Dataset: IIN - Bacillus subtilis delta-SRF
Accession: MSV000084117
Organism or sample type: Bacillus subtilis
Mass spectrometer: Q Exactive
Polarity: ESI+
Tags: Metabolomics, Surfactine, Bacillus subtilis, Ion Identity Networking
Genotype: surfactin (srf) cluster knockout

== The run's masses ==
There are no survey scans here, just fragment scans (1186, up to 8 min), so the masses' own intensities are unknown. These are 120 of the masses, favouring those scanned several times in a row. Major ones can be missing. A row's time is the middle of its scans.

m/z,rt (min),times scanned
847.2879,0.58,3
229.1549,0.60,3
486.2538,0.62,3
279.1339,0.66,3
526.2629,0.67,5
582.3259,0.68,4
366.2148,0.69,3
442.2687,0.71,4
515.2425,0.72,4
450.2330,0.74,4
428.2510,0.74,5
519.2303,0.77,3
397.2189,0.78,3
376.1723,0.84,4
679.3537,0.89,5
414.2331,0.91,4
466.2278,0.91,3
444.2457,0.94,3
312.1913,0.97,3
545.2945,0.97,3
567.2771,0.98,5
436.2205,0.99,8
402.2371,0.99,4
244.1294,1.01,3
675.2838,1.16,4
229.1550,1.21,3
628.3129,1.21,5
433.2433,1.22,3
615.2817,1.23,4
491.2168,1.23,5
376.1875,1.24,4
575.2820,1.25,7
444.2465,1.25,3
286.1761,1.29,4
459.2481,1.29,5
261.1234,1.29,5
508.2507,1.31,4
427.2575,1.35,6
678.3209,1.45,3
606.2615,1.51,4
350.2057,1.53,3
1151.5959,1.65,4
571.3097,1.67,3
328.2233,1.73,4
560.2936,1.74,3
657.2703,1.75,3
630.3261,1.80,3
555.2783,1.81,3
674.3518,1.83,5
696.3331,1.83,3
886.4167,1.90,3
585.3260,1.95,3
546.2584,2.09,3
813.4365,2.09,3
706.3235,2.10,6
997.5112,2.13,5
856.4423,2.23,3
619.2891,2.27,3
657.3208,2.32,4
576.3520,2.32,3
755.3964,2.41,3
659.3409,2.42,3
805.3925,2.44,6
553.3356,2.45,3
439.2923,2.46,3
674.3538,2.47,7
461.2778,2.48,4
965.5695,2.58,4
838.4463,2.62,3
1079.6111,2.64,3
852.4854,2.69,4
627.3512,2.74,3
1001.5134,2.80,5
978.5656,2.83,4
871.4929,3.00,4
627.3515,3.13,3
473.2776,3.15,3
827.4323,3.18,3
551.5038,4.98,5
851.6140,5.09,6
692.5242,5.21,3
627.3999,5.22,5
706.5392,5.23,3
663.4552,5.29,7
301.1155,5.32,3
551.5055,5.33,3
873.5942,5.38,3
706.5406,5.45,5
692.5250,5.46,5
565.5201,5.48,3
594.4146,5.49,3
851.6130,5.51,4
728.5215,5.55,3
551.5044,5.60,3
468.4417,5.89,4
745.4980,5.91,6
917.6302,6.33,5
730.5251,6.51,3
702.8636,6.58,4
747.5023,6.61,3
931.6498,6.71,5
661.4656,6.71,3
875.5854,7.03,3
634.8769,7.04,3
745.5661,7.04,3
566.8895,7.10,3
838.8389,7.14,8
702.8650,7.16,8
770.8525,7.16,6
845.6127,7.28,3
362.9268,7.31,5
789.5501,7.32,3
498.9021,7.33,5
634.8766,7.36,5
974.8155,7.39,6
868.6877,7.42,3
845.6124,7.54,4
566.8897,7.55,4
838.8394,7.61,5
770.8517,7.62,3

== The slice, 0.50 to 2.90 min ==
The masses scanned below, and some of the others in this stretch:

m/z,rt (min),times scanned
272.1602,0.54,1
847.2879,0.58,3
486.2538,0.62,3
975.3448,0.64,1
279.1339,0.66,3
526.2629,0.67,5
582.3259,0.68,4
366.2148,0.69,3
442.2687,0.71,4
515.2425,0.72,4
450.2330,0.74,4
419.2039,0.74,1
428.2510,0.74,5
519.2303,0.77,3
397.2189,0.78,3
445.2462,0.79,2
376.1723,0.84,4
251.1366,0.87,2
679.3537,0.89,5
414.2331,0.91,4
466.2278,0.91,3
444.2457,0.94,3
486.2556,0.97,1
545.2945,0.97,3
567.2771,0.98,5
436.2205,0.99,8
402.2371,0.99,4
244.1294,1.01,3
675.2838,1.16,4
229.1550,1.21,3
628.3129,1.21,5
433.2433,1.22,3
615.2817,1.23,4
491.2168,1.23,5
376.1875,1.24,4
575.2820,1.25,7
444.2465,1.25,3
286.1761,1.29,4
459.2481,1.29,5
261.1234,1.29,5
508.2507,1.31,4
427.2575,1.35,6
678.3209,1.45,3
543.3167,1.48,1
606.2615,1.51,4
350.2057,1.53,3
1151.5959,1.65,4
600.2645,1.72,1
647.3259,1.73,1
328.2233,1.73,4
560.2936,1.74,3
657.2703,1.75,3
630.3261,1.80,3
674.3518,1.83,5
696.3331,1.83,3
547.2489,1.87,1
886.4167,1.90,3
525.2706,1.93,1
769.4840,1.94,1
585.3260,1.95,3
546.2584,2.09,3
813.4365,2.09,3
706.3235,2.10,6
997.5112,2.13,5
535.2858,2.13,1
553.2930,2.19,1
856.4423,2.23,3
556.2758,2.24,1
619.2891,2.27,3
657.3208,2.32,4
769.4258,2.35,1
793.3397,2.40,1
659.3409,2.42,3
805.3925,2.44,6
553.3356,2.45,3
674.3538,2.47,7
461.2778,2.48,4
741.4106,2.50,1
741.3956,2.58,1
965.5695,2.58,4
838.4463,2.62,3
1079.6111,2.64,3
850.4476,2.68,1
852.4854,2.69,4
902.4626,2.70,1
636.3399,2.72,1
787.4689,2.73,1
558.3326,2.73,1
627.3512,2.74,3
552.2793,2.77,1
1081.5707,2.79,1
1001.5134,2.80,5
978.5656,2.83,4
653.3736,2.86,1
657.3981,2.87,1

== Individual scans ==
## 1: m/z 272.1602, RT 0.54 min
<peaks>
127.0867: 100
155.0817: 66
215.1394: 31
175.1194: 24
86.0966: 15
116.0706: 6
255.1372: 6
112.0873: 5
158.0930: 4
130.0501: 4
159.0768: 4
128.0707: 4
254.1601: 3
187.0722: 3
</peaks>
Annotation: [M+H]+ of C12H21N3O4; probably Gly-Pro-Val, CC(C)C(NC(=O)C1CCCN1C(=O)CN)C(=O)O or a near isomer. Likely class: Polypeptides.
Peak formulas, by exact mass:
m/z 86.0966 C5H12N+
m/z 112.0873 C5H10N3+
m/z 116.0706 C5H10NO2+
m/z 127.0867 C6H11N2O+
m/z 155.0817 C7H11N2O2+
m/z 158.0930 C6H12N3O2+
m/z 215.1394 C10H19N2O3+ (C2H3NO lost)

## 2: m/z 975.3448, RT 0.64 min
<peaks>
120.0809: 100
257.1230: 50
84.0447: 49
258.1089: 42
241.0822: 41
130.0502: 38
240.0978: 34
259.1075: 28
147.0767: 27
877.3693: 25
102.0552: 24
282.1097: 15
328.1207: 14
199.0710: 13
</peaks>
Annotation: Neutral losses: H3PO4 to 877.3693. Low-mass fragments fit 130.0502 C5H8NO3+, 120.0809 C8H10N+, 102.0552 C4H8NO2+, 84.0447 C4H6NO+. Often a marker: 120.0809 (phenylalanine immonium), 84.0447 (glutamate or glutamine fragment); isomers are possible.

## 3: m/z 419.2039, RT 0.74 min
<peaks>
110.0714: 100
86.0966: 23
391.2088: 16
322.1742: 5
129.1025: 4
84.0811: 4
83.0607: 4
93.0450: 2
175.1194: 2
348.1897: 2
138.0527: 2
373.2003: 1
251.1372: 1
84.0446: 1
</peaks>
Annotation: The ion is C19H27N6O5+. This ion alone may not settle the call.
Peak formulas, by exact mass:
m/z 84.0811 C5H10N+
m/z 86.0966 C5H12N+
m/z 110.0714 C5H8N3+
m/z 129.1025 C6H13N2O+
m/z 322.1742 C16H24N3O4+ (C3H3N3O lost)
m/z 391.2088 C18H27N6O4+ (CO lost)

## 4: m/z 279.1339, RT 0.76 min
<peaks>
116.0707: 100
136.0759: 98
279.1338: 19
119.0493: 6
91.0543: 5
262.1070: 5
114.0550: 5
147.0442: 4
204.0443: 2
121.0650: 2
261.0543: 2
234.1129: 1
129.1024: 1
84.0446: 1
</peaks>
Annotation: tyrosyl-proline, C14H18N2O4, [M+H]+, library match (level 2). SMILES NC(Cc1ccc(O)cc1)C(=O)N1CCCC1C(=O)O. Compound class: Carboxylic acids and derivatives.
Peak formulas, by exact mass:
m/z 91.0543 C7H7+ benzyl/tropylium
m/z 114.0550 C5H8NO2+ (piece *N1CCCC1C(=O)O)
m/z 116.0707 C5H10NO2+ (piece *N1CCCC1C(=O)O)
m/z 119.0493 C8H7O+
m/z 121.0650 C8H9O+
m/z 136.0759 C8H10NO+ tyrosine immonium
m/z 147.0442 C9H7O2+
m/z 234.1129 C13H16NO3+ (CH3NO lost)
m/z 262.1070 C14H16NO4+ (NH3 lost)
m/z 279.1338 C14H19N2O4+ precursor

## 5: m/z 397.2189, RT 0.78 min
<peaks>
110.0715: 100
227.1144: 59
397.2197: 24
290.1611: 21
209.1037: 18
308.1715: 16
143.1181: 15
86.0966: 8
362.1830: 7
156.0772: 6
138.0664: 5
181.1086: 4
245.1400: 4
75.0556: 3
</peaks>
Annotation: Ion C17H29N6O5+, likely [M+H]+ of C17H28N6O5; structure open.
Ranked candidates for C17H28N6O5 [M+H]+:
CC(C)CC(NC(=O)CN)C(=O)NC(Cc1cnc[nH]1)C(=O)NC(C)C(=O)O (in silico) (12%)
CCC(C)C(NC(=O)CN)C(=O)NC(Cc1cnc[nH]1)C(=O)NC(C)C(=O)O (in silico) (10%)
not listed (78%)
Peak formulas, by exact mass:
m/z 86.0966 C5H12N+
m/z 110.0715 C5H8N3+
m/z 138.0664 C6H8N3O+
m/z 143.1181 C7H15N2O+
m/z 156.0772 C6H10N3O2+
m/z 209.1037 C9H13N4O2+
m/z 227.1144 C9H15N4O3+
m/z 290.1611 C14H20N5O2+
m/z 308.1715 C14H22N5O3+ (C3H7NO2 lost)
m/z 362.1830 C17H24N5O4+ (H2O + NH3 lost)
m/z 397.2197 C17H29N6O5+ precursor

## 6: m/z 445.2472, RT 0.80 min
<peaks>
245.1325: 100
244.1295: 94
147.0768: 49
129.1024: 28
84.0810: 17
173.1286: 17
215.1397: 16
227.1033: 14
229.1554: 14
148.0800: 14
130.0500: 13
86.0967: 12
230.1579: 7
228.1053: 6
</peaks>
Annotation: Ion formula probably C19H34N5O7+. The selected precursor is its M+1 isotope peak.

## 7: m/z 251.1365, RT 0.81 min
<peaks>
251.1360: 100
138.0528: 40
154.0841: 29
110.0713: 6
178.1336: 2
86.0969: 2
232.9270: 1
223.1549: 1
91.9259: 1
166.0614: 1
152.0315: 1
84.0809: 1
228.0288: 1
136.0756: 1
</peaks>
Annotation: Ion C11H20N2NaO3+, likely [M+Na]+ of C11H20N2O3; structure open. Likely class: Carboxylic acids and derivatives.
Ranked candidates for C11H20N2O3 [M+Na]+:
Leucylproline, CC(C)CC(N)C(=O)N1CCCC1C(=O)O (20%)
H-Ile-Pro-OH, CCC(C)C(N)C(=O)N1CCCC1C(=O)O (13%)
Pro-ile, CCC(C)C(NC(=O)C1CCCN1)C(=O)O (5%)
not listed (62%)
Peak formulas, by exact mass:
m/z 86.0969 C5H12N+
m/z 138.0528 C5H9NNaO2+
m/z 154.0841 C6H13NNaO2+ (C5H7NO lost)
m/z 251.1360 C11H20N2NaO3+ precursor

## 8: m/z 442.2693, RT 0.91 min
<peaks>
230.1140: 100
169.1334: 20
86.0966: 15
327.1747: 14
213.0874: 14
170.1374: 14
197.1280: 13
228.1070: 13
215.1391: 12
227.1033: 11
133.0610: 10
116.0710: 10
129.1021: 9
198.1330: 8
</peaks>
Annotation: Ion C20H36N5O6+, likely [M+H]+ of C20H35N5O6; structure open.
Peak formulas, by exact mass:
m/z 86.0966 C5H12N+
m/z 116.0710 C5H10NO2+
m/z 129.1021 C6H13N2O+
m/z 133.0610 C4H9N2O3+
m/z 169.1334 C9H17N2O+
m/z 197.1280 C10H17N2O2+
m/z 213.0874 C9H13N2O4+
m/z 215.1391 C10H19N2O3+
m/z 227.1033 C10H15N2O4+
m/z 230.1140 C9H16N3O4+

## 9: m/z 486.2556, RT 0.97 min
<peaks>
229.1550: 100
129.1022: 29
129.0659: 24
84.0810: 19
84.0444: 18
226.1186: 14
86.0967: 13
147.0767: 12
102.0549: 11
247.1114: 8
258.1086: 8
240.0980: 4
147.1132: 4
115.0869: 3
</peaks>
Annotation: Low-mass fragments fit 102.0549 C4H8NO2+, 86.0967 C5H12N+, 84.0810 C5H10N+, 84.0444 C4H6NO+. Often a marker: 84.0810 (lysine or pipecolate immonium), 84.0444 (glutamate or glutamine fragment); isomers are possible.

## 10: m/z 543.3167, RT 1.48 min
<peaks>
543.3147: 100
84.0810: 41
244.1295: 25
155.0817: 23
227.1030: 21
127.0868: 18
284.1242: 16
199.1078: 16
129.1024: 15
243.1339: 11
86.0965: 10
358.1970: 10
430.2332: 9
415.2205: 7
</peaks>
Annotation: Low-mass fragments fit 86.0965 C5H12N+, 84.0810 C5H10N+. Often a marker: 86.0965 (leucine or isoleucine immonium), 84.0810 (lysine or pipecolate immonium); isomers are possible.

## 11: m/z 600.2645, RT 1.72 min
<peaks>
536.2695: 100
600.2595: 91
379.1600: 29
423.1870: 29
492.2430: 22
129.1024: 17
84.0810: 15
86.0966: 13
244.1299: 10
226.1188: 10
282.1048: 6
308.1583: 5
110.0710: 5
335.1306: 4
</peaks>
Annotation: Low-mass fragments fit 86.0966 C5H12N+, 84.0810 C5H10N+.

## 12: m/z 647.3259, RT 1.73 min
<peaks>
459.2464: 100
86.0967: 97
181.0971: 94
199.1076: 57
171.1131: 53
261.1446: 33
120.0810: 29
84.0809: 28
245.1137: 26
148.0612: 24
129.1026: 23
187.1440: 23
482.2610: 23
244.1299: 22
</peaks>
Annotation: Low-mass fragments fit 120.0810 C8H10N+, 86.0967 C5H12N+, 84.0809 C5H10N+. Often a marker: 120.0810 (phenylalanine immonium), 86.0967 (leucine or isoleucine immonium), 84.0809 (lysine or pipecolate immonium); isomers are possible.

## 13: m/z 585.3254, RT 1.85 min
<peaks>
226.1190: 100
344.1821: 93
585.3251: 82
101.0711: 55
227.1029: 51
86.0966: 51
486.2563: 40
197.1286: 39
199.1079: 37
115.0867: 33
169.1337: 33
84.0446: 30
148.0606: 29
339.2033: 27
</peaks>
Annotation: Ion C26H45N6O9+, likely [M+H]+ of C26H44N6O9; structure open. Likely class: Carboxylic acids and derivatives. This scan alone may not settle the call.
Peak formulas, by exact mass:
m/z 84.0446 C4H6NO+
m/z 86.0966 C5H12N+
m/z 101.0711 C4H9N2O+
m/z 115.0867 C5H11N2O+
m/z 169.1337 C9H17N2O+
m/z 197.1286 C10H17N2O2+
m/z 199.1079 C9H15N2O3+
m/z 226.1190 C10H16N3O3+
m/z 344.1821 C15H26N3O6+
m/z 486.2563 C21H36N5O8+ (C5H9NO lost)
m/z 585.3251 C26H45N6O9+ precursor

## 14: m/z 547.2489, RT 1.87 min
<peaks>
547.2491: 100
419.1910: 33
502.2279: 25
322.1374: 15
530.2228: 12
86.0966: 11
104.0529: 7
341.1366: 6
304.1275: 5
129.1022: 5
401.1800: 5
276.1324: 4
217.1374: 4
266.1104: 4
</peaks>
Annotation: Ion C23H36N6NaO8+, likely [M+Na]+ of C23H36N6O8; structure open.
Peak formulas, by exact mass:
m/z 86.0966 C5H12N+
m/z 129.1022 C6H13N2O+
m/z 502.2279 C22H33N5NaO7+ (CH3NO lost)
m/z 530.2228 C23H33N5NaO8+ (NH3 lost)
m/z 547.2491 C23H36N6NaO8+ precursor

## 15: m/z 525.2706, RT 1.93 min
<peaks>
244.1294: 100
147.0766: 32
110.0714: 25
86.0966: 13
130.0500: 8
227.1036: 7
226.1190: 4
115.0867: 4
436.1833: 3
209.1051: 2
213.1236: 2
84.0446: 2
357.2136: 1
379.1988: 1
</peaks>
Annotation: Appears at about the same time as scan 14, and the two masses fit one molecule, C23H36N6O8, as [M+Na]+ there and [M+H]+ here. So this ion is probably C23H37N6O8+.
Peak formulas, by exact mass:
m/z 86.0966 C5H12N+
m/z 110.0714 C5H8N3+
m/z 130.0500 C5H8NO3+
m/z 147.0766 C5H11N2O3+
m/z 226.1190 C10H16N3O3+
m/z 244.1294 C10H18N3O4+

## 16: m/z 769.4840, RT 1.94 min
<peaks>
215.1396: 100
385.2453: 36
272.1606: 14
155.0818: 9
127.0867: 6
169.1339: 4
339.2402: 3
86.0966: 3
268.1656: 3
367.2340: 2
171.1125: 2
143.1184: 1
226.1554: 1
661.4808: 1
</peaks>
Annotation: Ion formula probably C36H65N8O10+.
Ranked candidates for C18H32N4O5 [2M+H]+:
CC(C)CC(N)C(=O)NCC(=O)N1CCCC1C(=O)NC(C(=O)O)C(C)C (in silico) (15%)
not listed (85%)
Peak formulas, by exact mass:
m/z 127.0867 C6H11N2O+
m/z 155.0818 C7H11N2O2+
m/z 169.1339 C9H17N2O+
m/z 215.1396 C10H19N2O3+

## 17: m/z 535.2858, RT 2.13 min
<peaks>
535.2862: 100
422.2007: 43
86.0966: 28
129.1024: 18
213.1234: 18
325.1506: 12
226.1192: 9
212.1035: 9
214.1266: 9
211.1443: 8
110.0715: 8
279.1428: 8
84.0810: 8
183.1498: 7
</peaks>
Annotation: Ion C23H40N6NaO7+, likely [M+Na]+ of C23H40N6O7; structure open.
Peak formulas, by exact mass:
m/z 84.0810 C5H10N+
m/z 86.0966 C5H12N+
m/z 110.0715 C5H8N3+
m/z 129.1024 C6H13N2O+
m/z 183.1498 C10H19N2O+
m/z 535.2862 C23H40N6NaO7+ precursor

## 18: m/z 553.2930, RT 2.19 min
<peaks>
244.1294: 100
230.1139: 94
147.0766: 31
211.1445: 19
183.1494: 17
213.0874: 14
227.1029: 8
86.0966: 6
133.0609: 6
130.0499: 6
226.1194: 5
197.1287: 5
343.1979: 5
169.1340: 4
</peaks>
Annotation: Ion formula probably C23H42N6NaO8+. This ion alone may not settle the call.
Peak formulas, by exact mass:
m/z 86.0966 C5H12N+
m/z 130.0499 C5H8NO3+
m/z 133.0609 C4H9N2O3+
m/z 147.0766 C5H11N2O3+
m/z 169.1340 C9H17N2O+
m/z 183.1494 C10H19N2O+

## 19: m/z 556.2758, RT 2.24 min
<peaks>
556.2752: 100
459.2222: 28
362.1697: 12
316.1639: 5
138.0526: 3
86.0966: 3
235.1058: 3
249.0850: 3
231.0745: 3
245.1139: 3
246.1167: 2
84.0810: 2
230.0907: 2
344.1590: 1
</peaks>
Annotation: Ion formula probably C26H39N5NaO7+.
Peak formulas, by exact mass:
m/z 84.0810 C5H10N+
m/z 86.0966 C5H12N+
m/z 246.1167 C6H17N5NaO4+
m/z 556.2752 C26H39N5NaO7+ precursor

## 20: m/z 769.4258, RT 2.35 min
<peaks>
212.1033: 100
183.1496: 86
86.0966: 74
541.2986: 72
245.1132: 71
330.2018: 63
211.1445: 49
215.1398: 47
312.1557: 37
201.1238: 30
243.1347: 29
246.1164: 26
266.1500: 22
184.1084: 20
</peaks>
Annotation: Ion formula probably C38H57N8O9+. This ion alone may not settle the call.
Peak formulas, by exact mass:
m/z 86.0966 C5H12N+
m/z 183.1496 C10H19N2O+
m/z 184.1084 C8H14N3O2+
m/z 201.1238 C9H17N2O3+
m/z 211.1445 C11H19N2O2+
m/z 212.1033 C9H14N3O3+
m/z 215.1398 C10H19N2O3+
m/z 266.1500 C13H20N3O3+

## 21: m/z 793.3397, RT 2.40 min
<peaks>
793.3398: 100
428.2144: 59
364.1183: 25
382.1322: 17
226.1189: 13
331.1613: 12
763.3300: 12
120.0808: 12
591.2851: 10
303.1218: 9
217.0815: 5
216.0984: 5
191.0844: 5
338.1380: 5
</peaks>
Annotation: Neutral losses: CH2O to 763.3300. Low-mass fragments fit 120.0808 C8H10N+. Often a marker: 120.0808 (phenylalanine immonium); isomers are possible.

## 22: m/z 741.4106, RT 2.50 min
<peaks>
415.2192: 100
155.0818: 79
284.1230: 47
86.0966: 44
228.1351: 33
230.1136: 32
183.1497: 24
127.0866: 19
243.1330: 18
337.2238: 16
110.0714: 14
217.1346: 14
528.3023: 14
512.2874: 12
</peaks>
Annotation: Low-mass fragments fit 86.0966 C5H12N+. Often a marker: 86.0966 (leucine or isoleucine immonium); isomers are possible.

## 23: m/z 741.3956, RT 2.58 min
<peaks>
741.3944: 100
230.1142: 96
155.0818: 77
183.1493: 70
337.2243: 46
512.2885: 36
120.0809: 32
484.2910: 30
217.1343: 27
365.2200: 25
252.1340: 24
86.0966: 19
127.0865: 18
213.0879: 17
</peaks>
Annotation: Ion formula probably C36H53N8O9+.
Ranked candidates for C36H52N8O9 [M+H]+:
CCC(C)C(NC(=O)C1CCCN1C(=O)CNC(=O)C1CCCN1C(=O)C(N)Cc1ccccc1)C(=O)N1CCCC1C(=O)NC(CC(N)=O)C(=O)O (30%)
not listed (70%)
Peak formulas, by exact mass:
m/z 86.0966 C5H12N+
m/z 120.0809 C8H10N+
m/z 127.0865 C6H11N2O+
m/z 155.0818 C7H11N2O2+
m/z 183.1493 C10H19N2O+
m/z 217.1343 C13H17N2O+
m/z 252.1340 C12H18N3O3+
m/z 741.3944 C36H53N8O9+ precursor

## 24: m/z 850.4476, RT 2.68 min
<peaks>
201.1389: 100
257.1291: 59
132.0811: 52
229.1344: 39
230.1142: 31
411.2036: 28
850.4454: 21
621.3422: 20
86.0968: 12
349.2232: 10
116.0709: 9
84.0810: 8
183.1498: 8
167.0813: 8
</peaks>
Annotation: Ion formula probably C42H60N9O10+.
Peak formulas, by exact mass:
m/z 84.0810 C5H10N+
m/z 86.0968 C5H12N+
m/z 116.0709 C5H10NO2+
m/z 132.0811 C9H10N+
m/z 167.0813 C8H11N2O2+
m/z 183.1498 C10H19N2O+
m/z 201.1389 C13H17N2+
m/z 229.1344 C14H17N2O+
m/z 257.1291 C15H17N2O2+
m/z 850.4454 C42H60N9O10+ precursor

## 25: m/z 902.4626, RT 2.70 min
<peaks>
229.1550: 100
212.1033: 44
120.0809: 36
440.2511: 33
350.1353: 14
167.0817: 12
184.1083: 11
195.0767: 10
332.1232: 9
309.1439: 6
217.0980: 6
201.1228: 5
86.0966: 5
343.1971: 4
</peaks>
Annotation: Ion formula probably C42H64N9O13+.
Peak formulas, by exact mass:
m/z 86.0966 C5H12N+
m/z 120.0809 C8H10N+
m/z 167.0817 C8H11N2O2+
m/z 184.1083 C8H14N3O2+
m/z 195.0767 C9H11N2O3+
m/z 212.1033 C9H14N3O3+
m/z 217.0980 C12H13N2O2+
m/z 229.1550 C11H21N2O3+

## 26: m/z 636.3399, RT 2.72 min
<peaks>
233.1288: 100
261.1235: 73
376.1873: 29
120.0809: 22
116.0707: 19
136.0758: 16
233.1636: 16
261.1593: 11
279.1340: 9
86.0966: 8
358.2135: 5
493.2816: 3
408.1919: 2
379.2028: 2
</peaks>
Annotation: Ion C34H46N5O7+, likely [M+H]+ of C34H45N5O7; structure open. This scan alone may not settle the call.
Ranked candidates for C34H45N5O7 [M+H]+:
CC(C)CC(NC(=O)C(N)Cc1ccccc1)C(=O)N1CCCC1C(=O)NC(Cc1ccc(O)cc1)C(=O)N1CCCC1C(=O)O (in silico) (5%)
CCC(C)C(NC(=O)C(N)Cc1ccccc1)C(=O)N1CCCC1C(=O)NC(Cc1ccc(O)cc1)C(=O)N1CCCC1C(=O)O (in silico) (5%)
not listed (90%)
Peak formulas, by exact mass:
m/z 86.0966 C5H12N+
m/z 116.0707 C5H10NO2+
m/z 120.0809 C8H10N+
m/z 136.0758 C8H10NO+
m/z 233.1288 C13H17N2O2+
m/z 261.1235 C14H17N2O3+
m/z 261.1593 C15H21N2O2+
m/z 279.1340 C14H19N2O4+
m/z 358.2135 C20H28N3O3+
m/z 376.1873 C19H26N3O5+

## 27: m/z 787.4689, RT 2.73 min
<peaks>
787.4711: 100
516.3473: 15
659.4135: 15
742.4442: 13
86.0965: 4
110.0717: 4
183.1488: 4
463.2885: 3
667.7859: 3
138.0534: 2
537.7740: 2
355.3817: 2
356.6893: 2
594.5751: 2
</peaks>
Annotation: Ion formula probably C37H64N8NaO9+.
Peak formulas, by exact mass:
m/z 86.0965 C5H12N+
m/z 110.0717 C5H8N3+
m/z 183.1488 C10H19N2O+
m/z 355.3817 C21H47N4+
m/z 742.4442 C36H61N7NaO8+ (CH3NO lost)
m/z 787.4711 C37H64N8NaO9+ precursor

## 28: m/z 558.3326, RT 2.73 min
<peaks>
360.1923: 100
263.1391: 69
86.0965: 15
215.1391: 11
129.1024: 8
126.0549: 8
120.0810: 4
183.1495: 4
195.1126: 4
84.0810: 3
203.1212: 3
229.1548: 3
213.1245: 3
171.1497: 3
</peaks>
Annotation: [M+H]+ of C29H43N5O6; probably CC(C)C(N)C(=O)NC(C(=O)N1CCCC1C(=O)N1CCCC1C(=O)NC(Cc1ccccc1)C(=O)O)C(C)C or a near isomer. This ion alone may not settle the call.
Peak formulas, by exact mass:
m/z 86.0965 C5H12N+
m/z 120.0810 C8H10N+
m/z 126.0549 C6H8NO2+
m/z 129.1024 C6H13N2O+
m/z 183.1495 C10H19N2O+
m/z 215.1391 C10H19N2O3+
m/z 263.1391 C14H19N2O3+
m/z 360.1923 C19H26N3O4+

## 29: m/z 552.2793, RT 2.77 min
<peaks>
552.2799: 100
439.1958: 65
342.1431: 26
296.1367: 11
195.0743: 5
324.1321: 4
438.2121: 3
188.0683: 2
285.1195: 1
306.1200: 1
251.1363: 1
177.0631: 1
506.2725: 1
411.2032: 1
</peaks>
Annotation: [M+Na]+ of C27H39N5O6; a weak lead is CC(C)CC(NC(=O)C1CCCN1C(=O)C(Cc1ccccc1)NC(=O)C1CCCN1C(=O)CN)C(=O)O or something close to it.

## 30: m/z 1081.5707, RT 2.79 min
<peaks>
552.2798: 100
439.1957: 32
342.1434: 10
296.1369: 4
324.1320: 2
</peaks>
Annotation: Elutes with scan 29, and together they fit one molecule, C27H39N5O6, as [M+Na]+ there and [2M+Na]+ here. The ion is then C54H78N10NaO12+.

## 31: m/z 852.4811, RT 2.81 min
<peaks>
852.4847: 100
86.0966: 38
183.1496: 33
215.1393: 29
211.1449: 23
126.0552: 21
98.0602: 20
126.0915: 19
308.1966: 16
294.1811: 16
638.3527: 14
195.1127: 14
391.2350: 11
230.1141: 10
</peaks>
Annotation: Low-mass fragments fit 86.0966 C5H12N+. Often a marker: 86.0966 (leucine or isoleucine immonium); isomers are possible.

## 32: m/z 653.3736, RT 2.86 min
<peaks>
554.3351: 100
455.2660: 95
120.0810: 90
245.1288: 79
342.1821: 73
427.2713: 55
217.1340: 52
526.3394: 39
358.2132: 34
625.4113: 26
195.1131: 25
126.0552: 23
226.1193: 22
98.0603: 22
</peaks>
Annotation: Low-mass fragments fit 120.0810 C8H10N+. Often a marker: 120.0810 (phenylalanine immonium); isomers are possible.

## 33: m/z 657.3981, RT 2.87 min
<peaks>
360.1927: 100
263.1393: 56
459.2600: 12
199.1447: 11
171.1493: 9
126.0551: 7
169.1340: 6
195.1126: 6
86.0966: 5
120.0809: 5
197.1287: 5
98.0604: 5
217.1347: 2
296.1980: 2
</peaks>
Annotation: [M+H]+ of C34H52N6O7; probably CC(C)C(N)C(=O)NC(C(=O)NC(C(=O)N1CCCC1C(=O)N1CCCC1C(=O)NC(Cc1ccccc1)C(=O)O)C(C)C)C(C)C or a near isomer. Likely class: Polypeptides.
Peak formulas, by exact mass:
m/z 86.0966 C5H12N+
m/z 98.0604 C5H8NO+
m/z 120.0809 C8H10N+
m/z 126.0551 C6H8NO2+
m/z 169.1340 C9H17N2O+
m/z 171.1493 C9H19N2O+
m/z 195.1126 C10H15N2O2+
m/z 197.1287 C10H17N2O2+
m/z 199.1447 C10H19N2O2+
m/z 263.1393 C14H19N2O3+
m/z 360.1927 C19H26N3O4+

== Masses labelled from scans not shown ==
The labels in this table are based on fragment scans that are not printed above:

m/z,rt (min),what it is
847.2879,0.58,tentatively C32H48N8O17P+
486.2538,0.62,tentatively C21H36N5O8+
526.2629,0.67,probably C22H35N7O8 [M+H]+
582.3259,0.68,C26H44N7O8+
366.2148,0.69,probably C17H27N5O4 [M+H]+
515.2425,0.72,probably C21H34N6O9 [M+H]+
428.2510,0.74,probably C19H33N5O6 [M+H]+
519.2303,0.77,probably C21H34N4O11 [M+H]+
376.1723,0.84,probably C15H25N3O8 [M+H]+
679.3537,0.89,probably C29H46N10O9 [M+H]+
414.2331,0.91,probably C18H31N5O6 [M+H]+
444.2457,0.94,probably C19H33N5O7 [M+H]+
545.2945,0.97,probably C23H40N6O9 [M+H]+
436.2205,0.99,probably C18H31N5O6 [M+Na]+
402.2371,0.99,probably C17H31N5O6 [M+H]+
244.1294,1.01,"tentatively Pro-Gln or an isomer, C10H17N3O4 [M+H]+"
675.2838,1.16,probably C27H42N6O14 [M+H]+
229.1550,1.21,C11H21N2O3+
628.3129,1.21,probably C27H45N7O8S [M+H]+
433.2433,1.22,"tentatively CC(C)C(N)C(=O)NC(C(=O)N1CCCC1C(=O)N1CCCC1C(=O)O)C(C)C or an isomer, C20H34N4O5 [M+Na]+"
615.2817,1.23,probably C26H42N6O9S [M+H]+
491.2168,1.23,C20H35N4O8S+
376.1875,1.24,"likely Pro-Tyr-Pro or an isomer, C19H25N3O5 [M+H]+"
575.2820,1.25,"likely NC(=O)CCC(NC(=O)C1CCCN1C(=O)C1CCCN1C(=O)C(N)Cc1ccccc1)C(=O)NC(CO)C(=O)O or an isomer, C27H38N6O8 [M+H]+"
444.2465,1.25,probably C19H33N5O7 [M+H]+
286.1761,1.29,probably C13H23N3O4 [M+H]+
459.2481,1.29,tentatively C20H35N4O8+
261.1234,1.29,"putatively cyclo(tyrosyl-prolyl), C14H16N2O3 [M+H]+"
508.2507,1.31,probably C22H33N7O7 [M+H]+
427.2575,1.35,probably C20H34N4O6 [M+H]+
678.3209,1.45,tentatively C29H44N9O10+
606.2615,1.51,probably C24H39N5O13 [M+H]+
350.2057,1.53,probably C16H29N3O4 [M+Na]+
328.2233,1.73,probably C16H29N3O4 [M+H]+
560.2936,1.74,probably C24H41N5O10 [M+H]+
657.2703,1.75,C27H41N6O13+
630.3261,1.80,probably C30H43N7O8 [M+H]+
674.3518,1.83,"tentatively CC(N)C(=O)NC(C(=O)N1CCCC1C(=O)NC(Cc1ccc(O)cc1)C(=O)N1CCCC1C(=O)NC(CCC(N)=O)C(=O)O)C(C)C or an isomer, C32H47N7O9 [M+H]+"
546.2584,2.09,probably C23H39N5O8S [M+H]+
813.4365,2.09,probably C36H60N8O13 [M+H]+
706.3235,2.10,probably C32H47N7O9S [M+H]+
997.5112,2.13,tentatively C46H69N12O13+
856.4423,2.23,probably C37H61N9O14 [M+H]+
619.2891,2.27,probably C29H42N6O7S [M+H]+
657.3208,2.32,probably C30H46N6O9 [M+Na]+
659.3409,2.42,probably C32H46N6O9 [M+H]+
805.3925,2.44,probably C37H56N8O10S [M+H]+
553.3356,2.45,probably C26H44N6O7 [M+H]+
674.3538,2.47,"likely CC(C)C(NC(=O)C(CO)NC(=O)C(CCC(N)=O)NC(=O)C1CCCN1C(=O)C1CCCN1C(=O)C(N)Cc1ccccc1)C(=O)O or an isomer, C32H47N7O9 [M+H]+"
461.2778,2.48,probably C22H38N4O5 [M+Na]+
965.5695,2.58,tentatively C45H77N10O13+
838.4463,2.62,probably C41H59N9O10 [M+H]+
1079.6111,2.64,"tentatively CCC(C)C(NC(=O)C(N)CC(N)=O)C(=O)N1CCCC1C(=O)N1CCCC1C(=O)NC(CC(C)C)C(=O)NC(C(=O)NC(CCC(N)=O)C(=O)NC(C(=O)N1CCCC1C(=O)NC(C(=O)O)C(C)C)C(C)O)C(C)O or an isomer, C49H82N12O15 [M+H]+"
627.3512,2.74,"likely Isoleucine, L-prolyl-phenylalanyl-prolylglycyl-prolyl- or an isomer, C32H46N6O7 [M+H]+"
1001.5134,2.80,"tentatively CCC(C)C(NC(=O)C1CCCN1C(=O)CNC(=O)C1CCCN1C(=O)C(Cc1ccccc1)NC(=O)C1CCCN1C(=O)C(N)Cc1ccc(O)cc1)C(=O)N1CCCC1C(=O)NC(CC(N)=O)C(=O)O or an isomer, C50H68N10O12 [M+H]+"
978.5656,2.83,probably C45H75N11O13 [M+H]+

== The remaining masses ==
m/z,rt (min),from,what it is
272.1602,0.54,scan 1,"likely Gly-Pro-Val or an isomer, C12H21N3O4 [M+H]+"
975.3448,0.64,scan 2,no label
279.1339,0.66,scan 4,"putatively tyrosyl-proline, C14H18N2O4 [M+H]+"
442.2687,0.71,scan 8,probably C20H35N5O6 [M+H]+
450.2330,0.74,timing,probably [M+Na]+ of the molecule that gives 428.2510 (C19H33N5O6)
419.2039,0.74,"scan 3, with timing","probably C19H27N6O5+, though it may just be [M+Na]+ of the molecule that gives 397.2189 (C17H28N6O5)"
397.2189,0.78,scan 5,probably C17H28N6O5 [M+H]+
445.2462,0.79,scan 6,perhaps an isotope peak of C19H34N5O7+
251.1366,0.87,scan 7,probably C11H20N2O3 [M+Na]+
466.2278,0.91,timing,probably [M+Na]+ of the molecule that gives 444.2457 (C19H33N5O7)
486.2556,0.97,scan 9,no label
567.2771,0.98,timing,probably [M+Na]+ of the molecule that gives 545.2945 (C23H40N6O9)
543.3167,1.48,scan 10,no label
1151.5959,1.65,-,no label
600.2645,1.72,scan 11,no label
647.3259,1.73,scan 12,no label
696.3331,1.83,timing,probably [M+Na]+ of the molecule that gives 674.3518 (C32H47N7O9)
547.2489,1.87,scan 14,probably C23H36N6O8 [M+Na]+
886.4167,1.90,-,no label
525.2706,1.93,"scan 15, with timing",probably [M+H]+ of the molecule that gives 547.2489 (C23H36N6O8)
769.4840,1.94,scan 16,tentatively C36H65N8O10+
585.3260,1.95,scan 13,probably C26H44N6O9 [M+H]+
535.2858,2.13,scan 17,probably C23H40N6O7 [M+Na]+
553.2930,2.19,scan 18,tentatively C23H42N6NaO8+
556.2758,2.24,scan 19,tentatively C26H39N5NaO7+
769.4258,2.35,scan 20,tentatively C38H57N8O9+
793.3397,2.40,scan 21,no label
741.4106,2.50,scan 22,no label
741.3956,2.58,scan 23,tentatively C36H53N8O9+
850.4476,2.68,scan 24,tentatively C42H60N9O10+
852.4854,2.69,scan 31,no label
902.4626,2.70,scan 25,tentatively C42H64N9O13+
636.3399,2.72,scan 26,probably C34H45N5O7 [M+H]+
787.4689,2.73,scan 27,tentatively C37H64N8NaO9+
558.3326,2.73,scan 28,"likely CC(C)C(N)C(=O)NC(C(=O)N1CCCC1C(=O)N1CCCC1C(=O)NC(Cc1ccccc1)C(=O)O)C(C)C or an isomer, C29H43N5O6 [M+H]+"
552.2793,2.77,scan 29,"tentatively CC(C)CC(NC(=O)C1CCCN1C(=O)C(Cc1ccccc1)NC(=O)C1CCCN1C(=O)CN)C(=O)O or an isomer, C27H39N5O6 [M+Na]+"
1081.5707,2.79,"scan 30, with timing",probably [2M+Na]+ of the molecule that gives 552.2793 (C27H39N5O6)
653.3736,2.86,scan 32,no label
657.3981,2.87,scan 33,"likely CC(C)C(N)C(=O)NC(C(=O)NC(C(=O)N1CCCC1C(=O)N1CCCC1C(=O)NC(Cc1ccccc1)C(=O)O)C(C)C)C(C)C or an isomer, C34H52N6O7 [M+H]+"

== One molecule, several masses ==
- At 0.74 min, 2 masses probably come from one molecule, C19H33N5O6: 428.2510 [M+H]+ and 450.2330 [M+Na]+.
- At 0.94 min, 2 masses probably come from one molecule, C19H33N5O7: 444.2457 [M+H]+ and 466.2278 [M+Na]+.
- At 0.97 min, 2 masses probably come from one molecule, C23H40N6O9: 545.2945 [M+H]+ and 567.2771 [M+Na]+.
- At 1.83 min, 2 masses probably come from one molecule, tentatively CC(N)C(=O)NC(C(=O)N1CCCC1C(=O)NC(Cc1ccc(O)cc1)C(=O)N1CCCC1C(=O)NC(CCC(N)=O)C(=O)O)C(C)C or an isomer (C32H47N7O9): 674.3518 [M+H]+ and 696.3331 [M+Na]+.
- At 1.87 min, 2 masses probably come from one molecule, C23H36N6O8: 547.2489 [M+Na]+ and 525.2706 [M+H]+.
- At 2.77 min, 2 masses probably come from one molecule, tentatively CC(C)CC(NC(=O)C1CCCN1C(=O)C(Cc1ccccc1)NC(=O)C1CCCN1C(=O)CN)C(=O)O or an isomer (C27H39N5O6): 552.2793 [M+Na]+ and 1081.5707 [2M+Na]+.